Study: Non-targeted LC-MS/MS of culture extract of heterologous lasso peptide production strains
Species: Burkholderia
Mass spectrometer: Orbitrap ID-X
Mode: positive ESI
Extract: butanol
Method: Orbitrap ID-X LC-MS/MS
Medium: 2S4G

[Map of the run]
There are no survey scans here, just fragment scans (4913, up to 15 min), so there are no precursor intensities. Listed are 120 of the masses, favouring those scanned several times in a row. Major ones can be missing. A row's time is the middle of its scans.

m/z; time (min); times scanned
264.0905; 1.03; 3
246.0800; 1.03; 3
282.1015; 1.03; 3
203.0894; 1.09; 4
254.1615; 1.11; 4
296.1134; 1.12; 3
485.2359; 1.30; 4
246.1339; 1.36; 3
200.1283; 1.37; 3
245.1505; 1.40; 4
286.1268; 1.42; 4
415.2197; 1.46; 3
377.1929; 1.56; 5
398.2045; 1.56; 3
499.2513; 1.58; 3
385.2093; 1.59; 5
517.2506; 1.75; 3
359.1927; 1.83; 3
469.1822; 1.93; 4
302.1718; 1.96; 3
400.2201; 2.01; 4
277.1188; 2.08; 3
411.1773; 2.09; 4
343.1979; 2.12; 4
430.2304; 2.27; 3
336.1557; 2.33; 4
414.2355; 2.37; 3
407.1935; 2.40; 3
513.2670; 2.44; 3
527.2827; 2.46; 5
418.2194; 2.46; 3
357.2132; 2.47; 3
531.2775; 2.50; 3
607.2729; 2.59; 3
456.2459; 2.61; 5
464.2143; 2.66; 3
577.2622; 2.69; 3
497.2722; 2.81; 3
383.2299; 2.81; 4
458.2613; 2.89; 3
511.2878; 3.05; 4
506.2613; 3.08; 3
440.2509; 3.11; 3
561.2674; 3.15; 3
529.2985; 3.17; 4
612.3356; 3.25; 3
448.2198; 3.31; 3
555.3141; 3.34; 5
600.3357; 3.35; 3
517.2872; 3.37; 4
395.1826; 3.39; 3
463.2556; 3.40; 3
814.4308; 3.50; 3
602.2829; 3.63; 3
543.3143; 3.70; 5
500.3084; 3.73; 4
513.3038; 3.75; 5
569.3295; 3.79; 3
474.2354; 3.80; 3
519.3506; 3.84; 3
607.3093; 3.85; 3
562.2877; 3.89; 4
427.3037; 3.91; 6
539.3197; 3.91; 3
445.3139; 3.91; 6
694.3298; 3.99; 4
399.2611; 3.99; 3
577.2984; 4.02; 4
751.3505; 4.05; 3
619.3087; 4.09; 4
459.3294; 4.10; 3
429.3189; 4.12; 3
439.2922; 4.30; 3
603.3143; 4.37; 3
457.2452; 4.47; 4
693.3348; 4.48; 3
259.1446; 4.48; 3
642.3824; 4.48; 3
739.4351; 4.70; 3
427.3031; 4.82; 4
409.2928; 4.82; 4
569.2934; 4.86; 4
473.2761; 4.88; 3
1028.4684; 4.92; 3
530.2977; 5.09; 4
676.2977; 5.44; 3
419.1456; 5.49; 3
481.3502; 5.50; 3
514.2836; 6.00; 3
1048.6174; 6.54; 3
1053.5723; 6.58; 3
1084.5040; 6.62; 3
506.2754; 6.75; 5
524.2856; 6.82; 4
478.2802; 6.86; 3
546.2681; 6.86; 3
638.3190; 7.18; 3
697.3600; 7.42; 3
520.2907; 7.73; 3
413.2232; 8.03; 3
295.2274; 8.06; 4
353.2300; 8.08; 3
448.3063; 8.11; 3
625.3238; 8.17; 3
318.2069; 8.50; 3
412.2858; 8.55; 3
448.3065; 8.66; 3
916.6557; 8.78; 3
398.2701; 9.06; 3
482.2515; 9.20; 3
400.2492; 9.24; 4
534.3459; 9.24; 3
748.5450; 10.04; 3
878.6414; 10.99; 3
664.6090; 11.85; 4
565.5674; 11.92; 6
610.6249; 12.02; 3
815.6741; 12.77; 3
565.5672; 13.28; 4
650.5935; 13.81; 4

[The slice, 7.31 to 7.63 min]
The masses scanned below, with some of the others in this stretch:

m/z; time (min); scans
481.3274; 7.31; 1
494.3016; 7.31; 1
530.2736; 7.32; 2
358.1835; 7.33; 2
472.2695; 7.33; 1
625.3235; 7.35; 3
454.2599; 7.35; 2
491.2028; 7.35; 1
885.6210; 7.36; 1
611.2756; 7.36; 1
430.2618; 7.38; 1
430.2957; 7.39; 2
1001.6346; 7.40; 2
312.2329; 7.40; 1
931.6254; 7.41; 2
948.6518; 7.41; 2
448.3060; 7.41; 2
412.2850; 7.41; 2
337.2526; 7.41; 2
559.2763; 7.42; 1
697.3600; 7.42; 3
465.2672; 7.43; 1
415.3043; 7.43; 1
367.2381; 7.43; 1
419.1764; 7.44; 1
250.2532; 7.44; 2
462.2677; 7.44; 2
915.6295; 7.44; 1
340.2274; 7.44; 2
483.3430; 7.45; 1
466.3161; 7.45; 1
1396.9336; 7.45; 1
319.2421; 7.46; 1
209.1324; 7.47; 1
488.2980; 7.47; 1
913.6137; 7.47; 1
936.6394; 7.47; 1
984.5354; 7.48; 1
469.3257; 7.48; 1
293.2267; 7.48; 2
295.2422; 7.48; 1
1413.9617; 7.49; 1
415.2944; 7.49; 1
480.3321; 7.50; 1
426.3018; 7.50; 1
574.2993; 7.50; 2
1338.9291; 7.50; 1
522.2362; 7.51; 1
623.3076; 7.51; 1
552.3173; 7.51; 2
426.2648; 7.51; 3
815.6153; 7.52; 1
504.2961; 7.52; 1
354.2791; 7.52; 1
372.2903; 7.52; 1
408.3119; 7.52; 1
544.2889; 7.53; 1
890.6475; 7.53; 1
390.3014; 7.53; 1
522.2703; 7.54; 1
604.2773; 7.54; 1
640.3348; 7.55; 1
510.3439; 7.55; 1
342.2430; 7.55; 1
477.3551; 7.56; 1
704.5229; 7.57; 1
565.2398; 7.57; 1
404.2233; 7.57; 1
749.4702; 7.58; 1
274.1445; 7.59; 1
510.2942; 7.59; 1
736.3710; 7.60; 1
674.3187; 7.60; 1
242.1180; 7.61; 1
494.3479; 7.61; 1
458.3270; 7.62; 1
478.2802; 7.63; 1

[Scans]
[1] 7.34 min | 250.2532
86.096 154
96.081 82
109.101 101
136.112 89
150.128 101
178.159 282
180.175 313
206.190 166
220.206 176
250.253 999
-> Composition C17H32N+; not identified further.
Annotated peaks: 86.096 C5H12N+ | 96.081 C6H10N+ | 109.101 C8H13+ | 136.112 C9H14N+ | 150.128 C10H16N+ | 178.159 C12H20N+ (loss of C5H12) | 180.175 C12H22N+ (loss of C5H10) | 206.190 C14H24N+ (loss of C3H8) | 220.206 C15H26N+ (loss of C2H6) | 250.253 C17H32N+ precursor

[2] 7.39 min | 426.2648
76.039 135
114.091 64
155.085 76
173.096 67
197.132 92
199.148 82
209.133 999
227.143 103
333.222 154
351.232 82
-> Composition C26H36NO4+; not identified further.
Annotated peaks: 76.039 C2H6NO2+ | 114.091 C6H12NO+ | 155.085 C12H11+ | 173.096 C12H13O+ | 197.132 C15H17+ | 199.148 C15H19+ | 209.133 C16H17+ | 227.143 C16H19O+ | 333.222 C24H29O+ (loss of C2H7NO3) | 351.232 C24H31O2+ (loss of C2H5NO2)

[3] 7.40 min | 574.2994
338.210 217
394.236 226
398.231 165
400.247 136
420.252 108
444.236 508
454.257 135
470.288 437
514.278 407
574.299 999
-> C29H45NNaO9+; most likely C29H45NO9 as [M+Na]+. No structure assigned.
Annotated peaks: 338.210 C20H29NNaO2+ | 394.236 C23H33NNaO3+ | 398.231 C22H33NNaO4+ | 444.236 C23H35NNaO6+ | 470.288 C26H41NNaO5+ | 514.278 C27H41NNaO7+ (loss of C2H4O2) | 574.299 C29H45NNaO9+ precursor

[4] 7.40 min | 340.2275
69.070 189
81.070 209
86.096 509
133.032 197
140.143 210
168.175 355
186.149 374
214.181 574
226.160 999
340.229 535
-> Composition C22H30NO2+; not identified further.
Annotated peaks: 69.070 C5H9+ | 81.070 C6H9+ | 86.096 C5H12N+ | 140.143 C9H18N+ | 168.175 C11H22N+ | 186.149 C10H20NO2+ | 214.181 C12H24NO2+ | 226.160 C16H20N+ | 340.229 C22H30NO2+ precursor

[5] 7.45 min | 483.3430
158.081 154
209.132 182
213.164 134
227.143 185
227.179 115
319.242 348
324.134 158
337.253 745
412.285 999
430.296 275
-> Formula C26H43NO6, ion [M+NH4]+. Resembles glycocholic acid (CC(CCC(O)=NCC(=O)O)C1CCC2C3C(O)CC4CC(O)CCC4(C)C3CC(O)C12C) but not peak for peak; possibly an isomer.
Annotated peaks: 158.081 C7H12NO3+ | 209.132 C16H17+ | 213.164 C16H21+ | 227.143 C16H19O+ | 227.179 C17H23+ | 319.242 C24H31+ | 337.253 C24H33O+ | 412.285 C26H38NO3+ | 430.296 C26H40NO4+ (loss of 2 H2O + NH3)

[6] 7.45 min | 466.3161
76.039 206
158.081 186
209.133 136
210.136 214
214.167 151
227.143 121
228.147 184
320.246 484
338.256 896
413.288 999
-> Appears at about the same time as scan 5, and together they fit one molecule, C26H43NO6, as [M+NH4]+ there and [M+H]+ here. So this ion is probably C26H44NO6+.

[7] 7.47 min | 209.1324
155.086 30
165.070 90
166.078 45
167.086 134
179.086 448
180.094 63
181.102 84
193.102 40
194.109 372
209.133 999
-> Composition C16H17+; not identified further. May be an in-source fragment.
Annotated peaks: 155.086 C12H11+ (loss of C4H6) | 165.070 C13H9+ (loss of C3H8) | 167.086 C13H11+ (loss of C3H6) | 179.086 C14H11+ (loss of C2H6) | 180.094 C14H12+• | 181.102 C14H13+ (loss of C2H4) | 193.102 C15H13+ (loss of CH4) | 194.109 C15H14+• | 209.133 C16H17+ precursor

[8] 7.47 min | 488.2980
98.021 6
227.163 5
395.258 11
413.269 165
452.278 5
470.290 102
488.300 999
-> Elutes with scan 5, and the two masses fit one molecule, C26H43NO6, as [M+NH4]+ there and [M+Na]+ here. Neutral formula C26H43NO6 ([M+Na]+); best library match glycocholic acid, SMILES CC(CCC(O)=NCC(=O)O)C1CCC2C3C(O)CC4CC(O)CCC4(C)C3CC(O)C12C.
Annotated peaks: 98.021 C2H5NNaO2+ | 395.258 C26H35O3+ | 413.269 C26H37O4+ | 470.290 C26H41NNaO5+ (loss of H2O) | 488.300 C26H43NNaO6+ precursor

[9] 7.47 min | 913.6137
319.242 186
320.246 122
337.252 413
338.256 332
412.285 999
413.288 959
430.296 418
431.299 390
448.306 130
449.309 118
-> Tentatively CC(CCC(=O)NCC(=O)OC1CCC2(C)C(C1)CC(O)C1C2CC(O)C2(C)C(C(C)CCC(=O)NCC(=O)O)CCC12)C1CCC2C3C(O)CC4CC(O)CCC4(C)C3CC(O)C12C (C52H84N2O11, [M+H]+).
Chance of each structure for C52H84N2O11 [M+H]+: CC(CCC(=O)NCC(=O)OC1CCC2(C)C(C1)CC(O)C1C2CC(O)C2(C)C(C(C)CCC(=O)NCC(=O)O)CCC12)C1CCC2C3C(O)CC4CC(O)CCC4(C)C3CC(O)C12C: 0.61 | other: 0.39
Annotated peaks: 319.242 C24H31+ | 320.246 C19H32N2O2+• | 337.252 C24H33O+ | 338.256 C19H34N2O3+• | 412.285 C26H38NO3+ | 413.288 C23H41O6+ | 430.296 C26H40NO4+ | 431.299 C23H43O7+ | 448.306 C26H42NO5+ | 449.309 C33H39N+•

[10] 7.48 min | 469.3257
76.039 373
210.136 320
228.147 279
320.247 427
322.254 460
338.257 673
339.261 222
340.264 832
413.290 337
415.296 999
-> By mass alone: 76.039 C2H6NO2+.

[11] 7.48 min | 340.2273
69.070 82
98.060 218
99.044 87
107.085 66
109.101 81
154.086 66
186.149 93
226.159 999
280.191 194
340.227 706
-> Composition C22H30NO2+; not identified further.
Annotated peaks: 69.070 C5H9+ | 98.060 C5H8NO+ | 99.044 C5H7O2+ | 107.085 C8H11+ | 109.101 C8H13+ | 154.086 C8H12NO2+ | 186.149 C10H20NO2+ | 226.159 C16H20N+ | 340.227 C22H30NO2+ precursor

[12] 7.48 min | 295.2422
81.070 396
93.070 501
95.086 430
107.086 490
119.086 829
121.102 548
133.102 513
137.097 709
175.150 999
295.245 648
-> By mass alone: 107.086 C8H11+, 95.086 C7H11+, 93.070 C7H9+, 81.070 C6H9+.

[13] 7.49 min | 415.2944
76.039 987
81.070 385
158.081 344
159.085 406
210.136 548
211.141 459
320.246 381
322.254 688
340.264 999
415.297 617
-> By mass alone: 158.081 C7H12NO3+, 81.070 C6H9+, 76.039 C2H6NO2+.

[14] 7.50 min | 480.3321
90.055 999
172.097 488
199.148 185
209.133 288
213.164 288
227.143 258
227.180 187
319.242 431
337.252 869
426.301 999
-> Ala-CA, C27H45NO6, [M+H]+, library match (level 2). SMILES CC(NC(=O)CCC(C)C1CCC2C3C(O)CC4CC(O)CCC4(C)C3CC(O)C12C)C(=O)O The spectrum does not separate it from Cholylsarcosine (CC(CCC(=O)N(C)CC(=O)O)C1CCC2C3C(O)CC4CC(O)CCC4(C)C3CC(O)C12C).
Annotated peaks: 90.055 C3H8NO2+ | 172.097 C8H14NO3+ | 199.148 C15H19+ | 209.133 C16H17+ | 213.164 C16H21+ | 227.143 C16H19O+ | 227.180 C17H23+ | 319.242 C24H31+ | 337.252 C24H33O+ | 426.301 C27H40NO3+ (loss of 3 H2O)

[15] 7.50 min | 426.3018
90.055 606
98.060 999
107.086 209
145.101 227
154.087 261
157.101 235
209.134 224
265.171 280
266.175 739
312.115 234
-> Ion formula probably C27H40NO3+. This scan alone may not settle the call.
Annotated peaks: 90.055 C3H8NO2+ | 98.060 C5H8NO+ | 107.086 C8H11+ | 145.101 C11H13+ | 154.087 C8H12NO2+ | 157.101 C12H13+ | 209.134 C16H17+ | 266.175 C15H24NO3+

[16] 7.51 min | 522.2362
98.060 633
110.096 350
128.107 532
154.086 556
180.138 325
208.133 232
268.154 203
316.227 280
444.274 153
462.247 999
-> By mass alone: 154.086 C8H12NO2+, 128.107 C7H14NO+, 110.096 C7H12N+, 98.060 C5H8NO+. Ranked ion formulas (unconfirmed): C23H40NO10S+, score 0.21.

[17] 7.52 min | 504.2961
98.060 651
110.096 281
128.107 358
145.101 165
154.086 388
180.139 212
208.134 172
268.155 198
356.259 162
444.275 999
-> C28H42NO7+; most likely C28H41NO7 as [M+H]+. No structure assigned.
Chance of each structure: CC(=O)OC(C)C=CC(=O)NC1CC(C)C(CC=C(C)C=CC2OC3(CC3)CC3(CO3)C2O)OC1C as [M+H]+: 0.18 | Spliceostatin B, C=C1CC(C=CC(C)=CCC2OC(C)C(NC(=O)C=CC(C)OC(C)=O)CC2C)OC(CC(=O)O)C1 as [M+H]+: 0.09 | COC1(C)CC2(CO2)C(O)C(C=CC(C)=CCC2OC(C)C(NC(=O)C=CC(C)OC(C)=O)CC2C)O1 as [M+H-H2O]+: 0.03 | other: 0.70
Annotated peaks: 98.060 C5H8NO+ | 110.096 C7H12N+ | 128.107 C7H14NO+ | 145.101 C11H13+ | 154.086 C8H12NO2+ | 180.139 C11H18NO+ | 208.134 C12H18NO2+ | 268.155 C14H22NO4+ | 356.259 C23H34NO2+ | 444.275 C26H38NO5+ (loss of C2H4O2)

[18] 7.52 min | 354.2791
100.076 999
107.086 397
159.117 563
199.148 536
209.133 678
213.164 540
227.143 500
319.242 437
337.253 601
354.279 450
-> Composition C24H36NO+; not identified further. Class: Steroids and steroid derivatives.
Annotated peaks: 100.076 C5H10NO+ | 107.086 C8H11+ | 159.117 C12H15+ | 199.148 C15H19+ | 209.133 C16H17+ | 213.164 C16H21+ | 227.143 C16H19O+ | 319.242 C24H31+ (loss of H2O + NH3) | 337.253 C24H33O+ (loss of NH3) | 354.279 C24H36NO+ precursor

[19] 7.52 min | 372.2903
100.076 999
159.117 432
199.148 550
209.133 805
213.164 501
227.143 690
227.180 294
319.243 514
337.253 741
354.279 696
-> Composition C24H38NO2+; not identified further. Class: Steroids and steroid derivatives.
Annotated peaks: 100.076 C5H10NO+ | 159.117 C12H15+ | 199.148 C15H19+ | 213.164 C16H21+ | 227.143 C16H19O+ | 227.180 C17H23+ | 319.243 C24H31+ (loss of 2 H2O + NH3) | 337.253 C24H33O+ (loss of H2O + NH3) | 354.279 C24H36NO+ (loss of H2O)

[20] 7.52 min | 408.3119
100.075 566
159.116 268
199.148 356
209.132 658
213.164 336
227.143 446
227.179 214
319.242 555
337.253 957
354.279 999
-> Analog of glycocholic acid (CC(CCC(O)=NCC(=O)O)C1CCC2C3C(O)CC4CC(O)CCC4(C)C3CC(O)C12C); mass difference -58.0055, -C2H2O2. Ion C24H42NO4+, neutral C24H41NO4. The link is tentative.
Annotated peaks: 100.075 C5H10NO+ | 159.116 C12H15+ | 199.148 C15H19+ | 209.132 C16H17+ | 213.164 C16H21+ | 319.242 C24H31+ | 337.253 C24H33O+ | 354.279 C24H36NO+ (loss of 3 H2O)

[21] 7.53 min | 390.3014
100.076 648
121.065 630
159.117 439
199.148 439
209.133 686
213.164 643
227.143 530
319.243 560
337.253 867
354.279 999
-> Level 3: related to the [M+H-H2O]+ ion of glycocholic acid, CC(CCC(O)=NCC(=O)O)C1CCC2C3C(O)CC4CC(O)CCC4(C)C3CC(O)C12C, with -C2H2O2 (-58.0055 Da). Ion formula C24H40NO3+. The formula is firmer than the structure.
Annotated peaks: 100.076 C5H10NO+ | 159.117 C12H15+ | 199.148 C15H19+ | 209.133 C16H17+ | 213.164 C16H21+ | 319.243 C24H31+ | 337.253 C24H33O+ (loss of 2 H2O + NH3) | 354.279 C24H36NO+ (loss of 2 H2O)

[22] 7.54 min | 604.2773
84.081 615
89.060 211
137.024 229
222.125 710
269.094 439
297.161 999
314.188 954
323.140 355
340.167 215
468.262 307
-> Ion formula probably C32H38N5O7+.
Chance of each structure for C32H39N5O8 [M+H-H2O]+: Cc1cc(=O)oc2cc(NC(=O)C(CCCCN)NC(=O)C(Cc3ccccc3)NC(=O)C(C)NC(=O)CCC(=O)O)ccc12: 0.15 | other: 0.85
Annotated peaks: 84.081 C5H10N+ | 137.024 C7H5O3+ | 269.094 C18H11N3+• | 314.188 C20H26O3+• | 323.140 C19H19N2O3+

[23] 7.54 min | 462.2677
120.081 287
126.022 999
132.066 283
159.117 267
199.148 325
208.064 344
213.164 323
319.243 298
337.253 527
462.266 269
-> Ion formula probably C26H40NO4S+.
Annotated peaks: 120.081 C8H10N+ | 126.022 C2H8NO3S+ | 132.066 C5H10NO3+ | 159.117 C12H15+ | 199.148 C15H19+ | 208.064 C7H14NO4S+ | 213.164 C16H21+ | 319.243 C24H31+ | 337.253 C24H33O+ | 462.266 C26H40NO4S+ precursor

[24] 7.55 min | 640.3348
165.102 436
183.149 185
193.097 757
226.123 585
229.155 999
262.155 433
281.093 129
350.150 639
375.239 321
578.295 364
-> Ion formula probably C33H46N5O8+.
Annotated peaks: 165.102 C9H13N2O+ | 183.149 C10H19N2O+ | 193.097 C10H13N2O2+ | 226.123 C15H16NO+ | 229.155 C11H21N2O3+ | 262.155 C14H20N3O2+ | 281.093 C16H13N2O3+ | 350.150 C20H20N3O3+

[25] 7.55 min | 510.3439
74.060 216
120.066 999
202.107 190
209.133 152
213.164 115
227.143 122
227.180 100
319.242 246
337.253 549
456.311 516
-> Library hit: Thr-CA; C28H47NO7; [M+H]+; CC(O)C(NC(=O)CCC(C)C1CCC2C3C(O)CC4CC(O)CCC4(C)C3CC(O)C12C)C(=O)O.
Annotated peaks: 120.066 C4H10NO3+ | 202.107 C9H16NO4+ | 209.133 C16H17+ | 213.164 C16H21+ | 227.143 C16H19O+ | 227.180 C17H23+ | 456.311 C28H42NO4+ (loss of 3 H2O)

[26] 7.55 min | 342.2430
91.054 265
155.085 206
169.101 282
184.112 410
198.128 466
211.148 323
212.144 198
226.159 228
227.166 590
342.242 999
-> Composition C22H32NO2+; not identified further.
Annotated peaks: 91.054 C7H7+ | 155.085 C12H11+ | 169.101 C13H13+ | 184.112 C13H14N+ | 198.128 C14H16N+ | 211.148 C16H19+ | 212.144 C15H18N+ | 226.159 C16H20N+ | 227.166 C16H21N+• | 342.242 C22H32NO2+ precursor

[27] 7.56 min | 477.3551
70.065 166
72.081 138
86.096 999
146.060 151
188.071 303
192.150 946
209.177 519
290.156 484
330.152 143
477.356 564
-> By mass alone: 86.096 C5H12N+, 72.081 C4H10N+, 70.065 C4H8N+. Commonly read as 86.096 (leucine or isoleucine immonium), 70.065 (proline immonium), though other structures fit.

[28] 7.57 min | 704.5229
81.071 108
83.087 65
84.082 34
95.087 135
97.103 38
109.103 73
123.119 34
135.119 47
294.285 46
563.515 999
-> Composition C38H75NO8P+; not identified further.
Annotated peaks: 563.515 C33H72O4P+

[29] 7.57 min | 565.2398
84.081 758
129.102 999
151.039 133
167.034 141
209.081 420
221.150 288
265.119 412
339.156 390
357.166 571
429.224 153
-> C27H37N2O11+; most likely C27H36N2O11 as [M+H]+. No structure assigned.
Annotated peaks: 84.081 C5H10N+ | 129.102 C6H13N2O+ | 151.039 C8H7O3+ | 167.034 C8H7O4+ | 209.081 C11H13O4+ | 221.150 C9H21N2O4+ | 265.119 C13H17N2O4+ | 339.156 C16H23N2O6+ | 357.166 C16H25N2O7+ | 429.224 C20H33N2O8+

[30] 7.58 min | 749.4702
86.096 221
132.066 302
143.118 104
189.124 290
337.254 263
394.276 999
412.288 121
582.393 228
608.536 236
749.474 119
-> By mass alone: 143.118 C7H15N2O+, 132.066 C5H10NO3+, 86.096 C5H12N+. Commonly read as 86.096 (leucine or isoleucine immonium), though other structures fit.

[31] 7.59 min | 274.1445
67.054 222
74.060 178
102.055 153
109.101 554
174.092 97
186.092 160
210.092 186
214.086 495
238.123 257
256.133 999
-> C16H20NO3+; most likely C16H19NO3 as [M+H]+. No structure assigned.
Annotated peaks: 67.054 C5H7+ | 74.060 C3H8NO+ | 102.055 C4H8NO2+ | 109.101 C8H13+ | 174.092 C11H12NO+ | 186.092 C12H12NO+ (loss of C4H8O2) | 210.092 C14H12NO+ | 214.086 C13H12NO2+ (loss of C3H8O) | 238.123 C16H16NO+ (loss of 2 H2O) | 256.133 C16H18NO2+ (loss of H2O)

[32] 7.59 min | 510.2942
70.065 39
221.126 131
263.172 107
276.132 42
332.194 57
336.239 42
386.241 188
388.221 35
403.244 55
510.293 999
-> By mass alone: 70.065 C4H8N+. Commonly read as 70.065 (proline immonium), though other structures fit.

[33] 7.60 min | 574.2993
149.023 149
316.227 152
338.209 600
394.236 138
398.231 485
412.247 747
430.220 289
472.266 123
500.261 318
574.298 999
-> C29H45NNaO9+; most likely C29H45NO9 as [M+Na]+. No structure assigned.
Annotated peaks: 149.023 C8H5O3+ | 316.227 C20H30NO2+ | 338.209 C20H29NNaO2+ | 394.236 C23H33NNaO3+ | 398.231 C22H33NNaO4+ | 412.247 C23H35NNaO4+ | 430.220 C22H33NNaO6+ | 472.266 C25H39NNaO6+ | 500.261 C26H39NNaO7+ (loss of C3H6O2) | 574.298 C29H45NNaO9+ precursor

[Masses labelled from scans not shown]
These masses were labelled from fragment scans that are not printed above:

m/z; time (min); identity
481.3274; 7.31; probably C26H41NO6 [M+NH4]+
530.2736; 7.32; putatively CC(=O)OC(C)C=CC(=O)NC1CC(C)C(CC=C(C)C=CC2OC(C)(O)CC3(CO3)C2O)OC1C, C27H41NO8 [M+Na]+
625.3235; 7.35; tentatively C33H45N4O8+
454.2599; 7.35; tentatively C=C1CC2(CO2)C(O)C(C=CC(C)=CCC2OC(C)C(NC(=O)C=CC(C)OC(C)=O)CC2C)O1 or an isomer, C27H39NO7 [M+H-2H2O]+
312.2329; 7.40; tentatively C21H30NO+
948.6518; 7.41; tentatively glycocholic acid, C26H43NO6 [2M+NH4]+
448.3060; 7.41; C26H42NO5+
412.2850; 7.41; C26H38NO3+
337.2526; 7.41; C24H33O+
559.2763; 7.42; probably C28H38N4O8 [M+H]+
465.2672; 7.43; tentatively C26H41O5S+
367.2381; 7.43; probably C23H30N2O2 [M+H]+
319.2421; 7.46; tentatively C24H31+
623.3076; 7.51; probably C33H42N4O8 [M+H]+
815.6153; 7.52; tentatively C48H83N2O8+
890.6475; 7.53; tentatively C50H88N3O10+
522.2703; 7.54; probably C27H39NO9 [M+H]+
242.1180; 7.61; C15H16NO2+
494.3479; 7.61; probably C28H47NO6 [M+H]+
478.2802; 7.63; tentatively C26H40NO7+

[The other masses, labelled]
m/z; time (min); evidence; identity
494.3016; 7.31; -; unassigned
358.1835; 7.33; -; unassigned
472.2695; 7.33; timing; probably [M+H-H2O]+ of the molecule that gives 454.2599 (C27H39NO7)
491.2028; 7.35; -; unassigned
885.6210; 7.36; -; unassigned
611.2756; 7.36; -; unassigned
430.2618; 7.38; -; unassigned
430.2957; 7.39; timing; probably [M+H-2H2O]+ of the molecule that gives 948.6518 (tentatively glycocholic acid)
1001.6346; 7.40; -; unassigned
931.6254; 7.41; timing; probably [2M+H]+ of the molecule that gives 948.6518 (tentatively glycocholic acid)
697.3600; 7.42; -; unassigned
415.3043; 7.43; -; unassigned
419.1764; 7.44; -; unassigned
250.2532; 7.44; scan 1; C17H32N+
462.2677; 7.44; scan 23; tentatively C26H40NO4S+
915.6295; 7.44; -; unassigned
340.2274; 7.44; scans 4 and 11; C22H30NO2+
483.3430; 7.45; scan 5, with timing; probably [M+NH4]+ of the molecule that gives 488.2980 (putatively glycocholic acid)
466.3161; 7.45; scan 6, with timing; probably [M+H]+ of the molecule that gives 488.2980 (putatively glycocholic acid)
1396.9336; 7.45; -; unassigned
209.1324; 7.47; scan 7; C16H17+
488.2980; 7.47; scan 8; putatively glycocholic acid, C26H43NO6 [M+Na]+
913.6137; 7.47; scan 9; tentatively CC(CCC(=O)NCC(=O)OC1CCC2(C)C(C1)CC(O)C1C2CC(O)C2(C)C(C(C)CCC(=O)NCC(=O)O)CCC12)C1CCC2C3C(O)CC4CC(O)CCC4(C)C3CC(O)C12C, C52H84N2O11 [M+H]+
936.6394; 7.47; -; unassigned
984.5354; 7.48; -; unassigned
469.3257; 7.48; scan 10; unassigned
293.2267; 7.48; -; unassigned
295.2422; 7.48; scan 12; unassigned
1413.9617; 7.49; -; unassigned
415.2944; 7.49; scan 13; unassigned
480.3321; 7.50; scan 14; putatively Ala-CA or an isomer, C27H45NO6 [M+H]+
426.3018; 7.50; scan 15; tentatively C27H40NO3+
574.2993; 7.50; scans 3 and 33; probably C29H45NO9 [M+Na]+
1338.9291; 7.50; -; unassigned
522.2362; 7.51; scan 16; unassigned
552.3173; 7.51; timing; probably [M+H]+ of the molecule that gives 574.2993 (C29H45NO9)
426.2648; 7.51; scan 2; C26H36NO4+
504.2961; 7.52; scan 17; probably C28H41NO7 [M+H]+
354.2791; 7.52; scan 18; C24H36NO+
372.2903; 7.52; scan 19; C24H38NO2+
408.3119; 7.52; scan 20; C24H42NO4+
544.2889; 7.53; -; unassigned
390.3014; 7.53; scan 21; C24H40NO3+
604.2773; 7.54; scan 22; tentatively C32H38N5O7+
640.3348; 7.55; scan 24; tentatively C33H46N5O8+
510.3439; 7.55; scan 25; putatively Thr-CA, C28H47NO7 [M+H]+
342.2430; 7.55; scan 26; C22H32NO2+
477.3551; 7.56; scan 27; unassigned
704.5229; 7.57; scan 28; C38H75NO8P+
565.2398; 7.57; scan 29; probably C27H36N2O11 [M+H]+
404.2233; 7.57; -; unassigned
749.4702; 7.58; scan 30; unassigned
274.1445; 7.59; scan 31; probably C16H19NO3 [M+H]+
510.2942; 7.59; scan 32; unassigned
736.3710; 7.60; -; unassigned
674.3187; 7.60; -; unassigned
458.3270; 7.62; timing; probably [M+H-2H2O]+ of the molecule that gives 494.3479 (C28H47NO6)

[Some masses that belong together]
- At 7.35 min, 2 masses probably come from one molecule, tentatively C=C1CC2(CO2)C(O)C(C=CC(C)=CCC2OC(C)C(NC(=O)C=CC(C)OC(C)=O)CC2C)O1 or an isomer (C27H39NO7): 454.2599 [M+H-2H2O]+ and 472.2695 [M+H-H2O]+.
- At 7.41 min, 3 masses probably come from one molecule, tentatively glycocholic acid (C26H43NO6): 948.6518 [2M+NH4]+, 430.2957 [M+H-2H2O]+ and 931.6254 [2M+H]+.
- At 7.47 min, 3 masses probably come from one molecule, putatively glycocholic acid (C26H43NO6): 488.2980 [M+Na]+, 466.3161 [M+H]+ and 483.3430 [M+NH4]+.
- At 7.50 min, 2 masses probably come from one molecule, C29H45NO9: 574.2993 [M+Na]+ and 552.3173 [M+H]+.
- At 7.61 min, 2 masses probably come from one molecule, C28H47NO6: 494.3479 [M+H]+ and 458.3270 [M+H-2H2O]+.